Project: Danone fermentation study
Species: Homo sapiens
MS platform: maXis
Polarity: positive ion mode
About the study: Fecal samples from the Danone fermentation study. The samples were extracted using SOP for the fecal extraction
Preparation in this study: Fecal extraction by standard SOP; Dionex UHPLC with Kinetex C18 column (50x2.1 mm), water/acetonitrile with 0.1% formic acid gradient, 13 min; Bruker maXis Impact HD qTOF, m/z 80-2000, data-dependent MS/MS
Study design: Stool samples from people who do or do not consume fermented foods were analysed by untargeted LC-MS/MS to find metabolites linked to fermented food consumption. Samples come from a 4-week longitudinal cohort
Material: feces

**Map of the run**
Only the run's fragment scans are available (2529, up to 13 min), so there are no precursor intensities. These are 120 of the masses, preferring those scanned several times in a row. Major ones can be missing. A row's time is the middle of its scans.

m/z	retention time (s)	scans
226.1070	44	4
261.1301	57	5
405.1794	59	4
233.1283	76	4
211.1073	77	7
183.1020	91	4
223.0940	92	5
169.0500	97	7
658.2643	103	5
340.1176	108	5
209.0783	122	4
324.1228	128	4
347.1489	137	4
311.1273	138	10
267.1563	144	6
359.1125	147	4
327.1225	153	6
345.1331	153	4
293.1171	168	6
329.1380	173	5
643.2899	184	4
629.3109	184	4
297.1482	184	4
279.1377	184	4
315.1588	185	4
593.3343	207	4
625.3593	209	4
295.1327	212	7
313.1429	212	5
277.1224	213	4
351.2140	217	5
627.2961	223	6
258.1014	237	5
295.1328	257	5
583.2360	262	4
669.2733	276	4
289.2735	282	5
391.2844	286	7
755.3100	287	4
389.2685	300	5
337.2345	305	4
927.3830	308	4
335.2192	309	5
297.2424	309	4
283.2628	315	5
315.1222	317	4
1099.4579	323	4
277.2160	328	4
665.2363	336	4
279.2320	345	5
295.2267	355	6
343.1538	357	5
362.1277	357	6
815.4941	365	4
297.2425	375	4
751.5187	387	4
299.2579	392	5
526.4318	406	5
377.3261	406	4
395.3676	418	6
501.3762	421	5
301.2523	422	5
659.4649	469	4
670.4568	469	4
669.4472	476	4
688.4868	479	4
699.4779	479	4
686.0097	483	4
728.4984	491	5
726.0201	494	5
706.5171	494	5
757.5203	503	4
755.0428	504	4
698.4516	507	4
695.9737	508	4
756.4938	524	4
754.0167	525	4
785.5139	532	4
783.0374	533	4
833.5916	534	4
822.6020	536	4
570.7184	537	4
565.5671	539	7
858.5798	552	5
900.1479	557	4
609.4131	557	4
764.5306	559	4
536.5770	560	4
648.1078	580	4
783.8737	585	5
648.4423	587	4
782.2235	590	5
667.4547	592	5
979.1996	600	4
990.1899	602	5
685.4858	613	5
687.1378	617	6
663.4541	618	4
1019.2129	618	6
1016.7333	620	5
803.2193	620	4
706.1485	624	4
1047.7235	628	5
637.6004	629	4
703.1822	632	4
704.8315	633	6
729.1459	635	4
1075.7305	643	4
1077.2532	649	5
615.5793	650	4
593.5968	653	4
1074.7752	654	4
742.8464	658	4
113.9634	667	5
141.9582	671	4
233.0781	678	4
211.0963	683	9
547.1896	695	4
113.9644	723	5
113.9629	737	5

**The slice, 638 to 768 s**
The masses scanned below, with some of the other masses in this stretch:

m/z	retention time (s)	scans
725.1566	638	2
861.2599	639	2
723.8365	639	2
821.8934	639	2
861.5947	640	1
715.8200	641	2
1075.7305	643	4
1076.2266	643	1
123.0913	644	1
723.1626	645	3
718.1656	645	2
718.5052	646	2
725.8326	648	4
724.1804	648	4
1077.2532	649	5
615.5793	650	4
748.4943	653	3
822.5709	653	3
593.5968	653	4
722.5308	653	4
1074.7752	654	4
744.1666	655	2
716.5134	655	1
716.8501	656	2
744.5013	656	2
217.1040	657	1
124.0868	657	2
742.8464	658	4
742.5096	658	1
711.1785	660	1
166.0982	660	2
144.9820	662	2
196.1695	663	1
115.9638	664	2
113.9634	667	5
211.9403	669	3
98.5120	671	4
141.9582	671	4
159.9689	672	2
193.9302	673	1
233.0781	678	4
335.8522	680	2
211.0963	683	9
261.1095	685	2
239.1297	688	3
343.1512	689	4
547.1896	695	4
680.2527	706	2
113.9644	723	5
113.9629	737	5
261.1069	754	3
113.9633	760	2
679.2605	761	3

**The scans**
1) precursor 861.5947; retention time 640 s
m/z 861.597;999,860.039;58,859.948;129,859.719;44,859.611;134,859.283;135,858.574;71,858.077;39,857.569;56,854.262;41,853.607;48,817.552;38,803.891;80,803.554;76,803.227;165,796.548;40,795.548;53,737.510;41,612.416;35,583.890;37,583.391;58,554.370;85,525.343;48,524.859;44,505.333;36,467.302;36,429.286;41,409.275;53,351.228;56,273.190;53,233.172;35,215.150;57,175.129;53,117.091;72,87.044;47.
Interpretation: Small ions: 117.091 C6H13O2+, 87.044 C4H7O2+.

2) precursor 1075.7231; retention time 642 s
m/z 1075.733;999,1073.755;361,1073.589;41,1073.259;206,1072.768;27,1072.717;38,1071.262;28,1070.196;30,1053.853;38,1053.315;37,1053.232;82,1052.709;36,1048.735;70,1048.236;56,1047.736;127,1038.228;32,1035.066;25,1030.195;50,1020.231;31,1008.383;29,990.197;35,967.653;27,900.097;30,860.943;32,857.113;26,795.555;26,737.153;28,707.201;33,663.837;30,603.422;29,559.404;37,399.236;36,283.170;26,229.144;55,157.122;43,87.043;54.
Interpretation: Small ions: 157.122 C9H17O2+, 87.043 C4H7O2+.

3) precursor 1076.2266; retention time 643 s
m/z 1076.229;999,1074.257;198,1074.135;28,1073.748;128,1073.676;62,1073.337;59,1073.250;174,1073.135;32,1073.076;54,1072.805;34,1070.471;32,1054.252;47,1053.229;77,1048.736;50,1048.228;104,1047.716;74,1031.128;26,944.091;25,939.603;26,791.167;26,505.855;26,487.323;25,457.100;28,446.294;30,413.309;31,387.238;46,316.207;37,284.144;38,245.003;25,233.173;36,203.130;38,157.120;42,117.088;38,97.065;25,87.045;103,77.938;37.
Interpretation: Neutral losses: CO to 1048.228. Small ions: 97.065 C6H9O+, 87.045 C4H7O2+.

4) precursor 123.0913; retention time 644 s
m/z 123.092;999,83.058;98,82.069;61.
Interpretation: Tentative composition C7H11N2+. A better scan would help confirm this.

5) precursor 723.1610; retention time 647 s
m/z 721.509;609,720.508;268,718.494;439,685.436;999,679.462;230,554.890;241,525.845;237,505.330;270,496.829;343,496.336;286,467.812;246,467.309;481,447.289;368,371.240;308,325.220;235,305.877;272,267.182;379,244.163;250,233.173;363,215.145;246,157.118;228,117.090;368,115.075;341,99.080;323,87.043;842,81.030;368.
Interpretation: Small ions: 99.080 C6H11O+, 87.043 C4H7O2+.

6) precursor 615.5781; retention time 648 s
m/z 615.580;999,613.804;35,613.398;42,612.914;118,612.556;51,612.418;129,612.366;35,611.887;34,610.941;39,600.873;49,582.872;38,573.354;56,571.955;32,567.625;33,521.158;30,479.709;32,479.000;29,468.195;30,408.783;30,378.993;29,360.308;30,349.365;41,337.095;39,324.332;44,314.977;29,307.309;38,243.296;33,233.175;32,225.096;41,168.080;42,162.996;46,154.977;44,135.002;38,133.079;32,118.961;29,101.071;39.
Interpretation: Tentative composition C38H76N2NaO2+. This ion alone may not settle the call.

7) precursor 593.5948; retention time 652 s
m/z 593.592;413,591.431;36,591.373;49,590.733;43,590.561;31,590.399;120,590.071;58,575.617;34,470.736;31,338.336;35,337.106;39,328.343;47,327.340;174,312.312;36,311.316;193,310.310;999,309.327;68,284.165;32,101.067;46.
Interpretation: Tentative composition C38H77N2O2+. A better scan would help confirm this. (p = 0.81).
Peak formulas, by exact mass: 309.327 = C20H41N2+; 310.310 = C20H40NO+; 593.592 = precursor
Candidates for C38H76N2O2 [M+H]+, with the chance of each: CCCCCCCCCCCCCCCCCC(=O)NCCNC(=O)CCCCCCCCCCCCCCCCC (0.28); CC(C)CCCCCCCCCCCCCCC(=O)NCCNC(=O)CCCCCCCCCCCCCCC(C)C (0.08); not listed (0.64)

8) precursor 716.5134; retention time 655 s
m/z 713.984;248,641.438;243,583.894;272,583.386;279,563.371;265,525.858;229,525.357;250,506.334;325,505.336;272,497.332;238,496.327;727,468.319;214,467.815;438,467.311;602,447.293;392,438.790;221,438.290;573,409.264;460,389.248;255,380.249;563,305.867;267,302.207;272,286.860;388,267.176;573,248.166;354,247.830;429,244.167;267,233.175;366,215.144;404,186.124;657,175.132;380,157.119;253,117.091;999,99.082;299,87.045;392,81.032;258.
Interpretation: Small ions: 117.091 C6H13O2+, 87.045 C4H7O2+.

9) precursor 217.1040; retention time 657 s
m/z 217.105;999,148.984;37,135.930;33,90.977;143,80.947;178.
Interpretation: Likely inorganic or metal-containing ion. A better scan would help confirm this. (p = 0.78)

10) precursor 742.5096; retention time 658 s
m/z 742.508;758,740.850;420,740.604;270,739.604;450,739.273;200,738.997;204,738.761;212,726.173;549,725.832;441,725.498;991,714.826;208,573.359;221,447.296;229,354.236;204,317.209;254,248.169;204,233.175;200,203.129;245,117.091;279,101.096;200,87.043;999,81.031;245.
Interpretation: Small ions: 117.091 C6H13O2+, 87.043 C4H7O2+.

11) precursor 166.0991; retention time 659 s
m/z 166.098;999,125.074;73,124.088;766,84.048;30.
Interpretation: Likely formula C8H11N3O ([M+H]+, ion C8H12N3O+).

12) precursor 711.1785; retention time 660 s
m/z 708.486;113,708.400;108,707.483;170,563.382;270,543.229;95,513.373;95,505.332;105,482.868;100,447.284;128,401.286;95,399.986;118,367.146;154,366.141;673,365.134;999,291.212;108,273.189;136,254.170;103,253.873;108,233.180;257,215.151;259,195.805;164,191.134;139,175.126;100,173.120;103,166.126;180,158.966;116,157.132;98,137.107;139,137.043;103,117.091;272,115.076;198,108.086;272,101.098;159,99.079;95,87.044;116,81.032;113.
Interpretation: Small ions: 137.107 C8H13N2+, 115.076 C6H11O2+, 87.044 C4H7O2+.

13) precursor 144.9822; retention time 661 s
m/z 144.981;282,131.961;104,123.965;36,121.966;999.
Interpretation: Likely inorganic or metal-containing ion. (p = 0.80)

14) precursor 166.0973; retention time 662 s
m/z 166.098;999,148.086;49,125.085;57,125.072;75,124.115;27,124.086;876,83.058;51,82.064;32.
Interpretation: Likely formula C8H11N3O ([M+H]+, ion C8H12N3O+). A better scan would help confirm this. (p = 0.84).
Peak formulas, by exact mass: 124.086 = C6H10N3+ (loss of C2H2O); 148.086 = C8H10N3+ (loss of H2O); 166.098 = precursor
Candidates for C8H11N3O [M+H]+, with the chance of each: N-(2,5-dimethylpyrimidin-4-yl)acetamide, CC(=O)Nc1nc(C)ncc1C (in silico) (0.08); CC(=O)Nc1cnc(C)nc1C (in silico) (0.04); CC(=O)Nc1nc(C)cnc1C (in silico) (0.03); not listed (0.85)

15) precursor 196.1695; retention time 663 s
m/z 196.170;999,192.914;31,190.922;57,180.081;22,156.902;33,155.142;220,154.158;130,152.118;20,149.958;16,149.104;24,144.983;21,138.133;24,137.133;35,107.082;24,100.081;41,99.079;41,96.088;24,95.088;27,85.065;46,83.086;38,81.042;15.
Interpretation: Composition C12H22NO+; not identified further. A better scan would help confirm this.

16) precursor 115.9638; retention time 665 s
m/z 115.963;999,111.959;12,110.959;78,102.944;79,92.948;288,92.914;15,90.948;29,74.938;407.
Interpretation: Likely inorganic or metal-containing ion. (p = 0.80)

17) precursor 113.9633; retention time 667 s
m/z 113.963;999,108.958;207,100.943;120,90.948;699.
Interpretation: Likely inorganic or metal-containing ion. (p = 0.80)

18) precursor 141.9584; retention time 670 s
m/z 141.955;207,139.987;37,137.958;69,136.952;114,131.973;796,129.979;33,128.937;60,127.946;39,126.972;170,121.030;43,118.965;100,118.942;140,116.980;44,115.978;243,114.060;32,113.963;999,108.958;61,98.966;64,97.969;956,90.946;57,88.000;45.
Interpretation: Likely inorganic or metal-containing ion. (p = 0.80)

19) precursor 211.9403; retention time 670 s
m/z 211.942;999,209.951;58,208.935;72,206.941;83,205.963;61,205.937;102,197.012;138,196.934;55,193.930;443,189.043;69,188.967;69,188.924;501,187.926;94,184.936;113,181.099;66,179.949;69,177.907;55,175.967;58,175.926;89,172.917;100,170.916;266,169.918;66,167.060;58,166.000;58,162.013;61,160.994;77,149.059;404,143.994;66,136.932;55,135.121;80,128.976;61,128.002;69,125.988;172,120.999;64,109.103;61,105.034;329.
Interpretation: Tentative composition C3H3NO6PS+. A better scan would help confirm this. Some main peaks are unassigned, so the spectrum may be mixed.

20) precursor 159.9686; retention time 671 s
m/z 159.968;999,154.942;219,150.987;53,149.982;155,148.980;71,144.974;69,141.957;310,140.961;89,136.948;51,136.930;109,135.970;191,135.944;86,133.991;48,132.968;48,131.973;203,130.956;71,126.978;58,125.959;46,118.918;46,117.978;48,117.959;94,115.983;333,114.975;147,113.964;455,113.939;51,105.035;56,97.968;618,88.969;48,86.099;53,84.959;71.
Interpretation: Likely inorganic or metal-containing ion. (p = 0.65)

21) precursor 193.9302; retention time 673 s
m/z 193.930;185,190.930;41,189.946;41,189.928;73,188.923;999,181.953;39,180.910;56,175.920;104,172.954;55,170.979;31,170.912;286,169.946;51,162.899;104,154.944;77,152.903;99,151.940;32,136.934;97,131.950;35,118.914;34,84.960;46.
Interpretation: Likely inorganic or metal-containing ion. (p = 0.80)

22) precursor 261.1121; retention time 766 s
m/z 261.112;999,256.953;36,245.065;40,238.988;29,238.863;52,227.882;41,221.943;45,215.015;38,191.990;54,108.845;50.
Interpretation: Tentative composition C15H17O4+. A better scan would help confirm this.

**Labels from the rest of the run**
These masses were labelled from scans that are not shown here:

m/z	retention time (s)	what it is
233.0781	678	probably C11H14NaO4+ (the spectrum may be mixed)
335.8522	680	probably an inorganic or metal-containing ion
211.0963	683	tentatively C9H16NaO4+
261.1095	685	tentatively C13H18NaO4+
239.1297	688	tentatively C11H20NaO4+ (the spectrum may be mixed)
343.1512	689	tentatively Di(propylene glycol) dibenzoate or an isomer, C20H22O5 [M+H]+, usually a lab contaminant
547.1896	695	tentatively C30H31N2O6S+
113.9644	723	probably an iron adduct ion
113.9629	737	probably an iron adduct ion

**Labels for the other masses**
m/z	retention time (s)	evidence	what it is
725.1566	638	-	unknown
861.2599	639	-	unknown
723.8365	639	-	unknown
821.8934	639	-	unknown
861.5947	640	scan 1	unknown
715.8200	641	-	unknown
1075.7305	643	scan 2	unknown
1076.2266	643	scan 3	unknown
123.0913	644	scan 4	tentatively C7H11N2+
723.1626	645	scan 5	unknown
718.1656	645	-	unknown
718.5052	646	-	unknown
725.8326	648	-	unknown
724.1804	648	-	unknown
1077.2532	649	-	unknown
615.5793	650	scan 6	tentatively C38H76N2NaO2+
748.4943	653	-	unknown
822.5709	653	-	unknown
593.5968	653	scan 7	tentatively C38H77N2O2+
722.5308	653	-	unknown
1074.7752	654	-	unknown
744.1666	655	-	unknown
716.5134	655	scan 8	unknown
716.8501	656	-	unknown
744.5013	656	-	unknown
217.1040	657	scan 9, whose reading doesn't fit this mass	unknown
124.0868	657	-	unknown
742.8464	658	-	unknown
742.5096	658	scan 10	unknown
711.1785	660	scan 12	unknown
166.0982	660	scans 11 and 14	probably C8H11N3O [M+H]+
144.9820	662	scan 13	probably an inorganic or metal-containing ion
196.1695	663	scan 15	probably C12H22NO+
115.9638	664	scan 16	probably an inorganic or metal-containing ion
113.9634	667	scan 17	probably an inorganic or metal-containing ion
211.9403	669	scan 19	tentatively C3H3NO6PS+ (the spectrum may be mixed)
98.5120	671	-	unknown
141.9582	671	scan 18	probably an inorganic or metal-containing ion
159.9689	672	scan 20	probably an inorganic or metal-containing ion
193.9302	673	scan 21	probably an inorganic or metal-containing ion
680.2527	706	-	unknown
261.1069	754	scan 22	tentatively C15H17O4+
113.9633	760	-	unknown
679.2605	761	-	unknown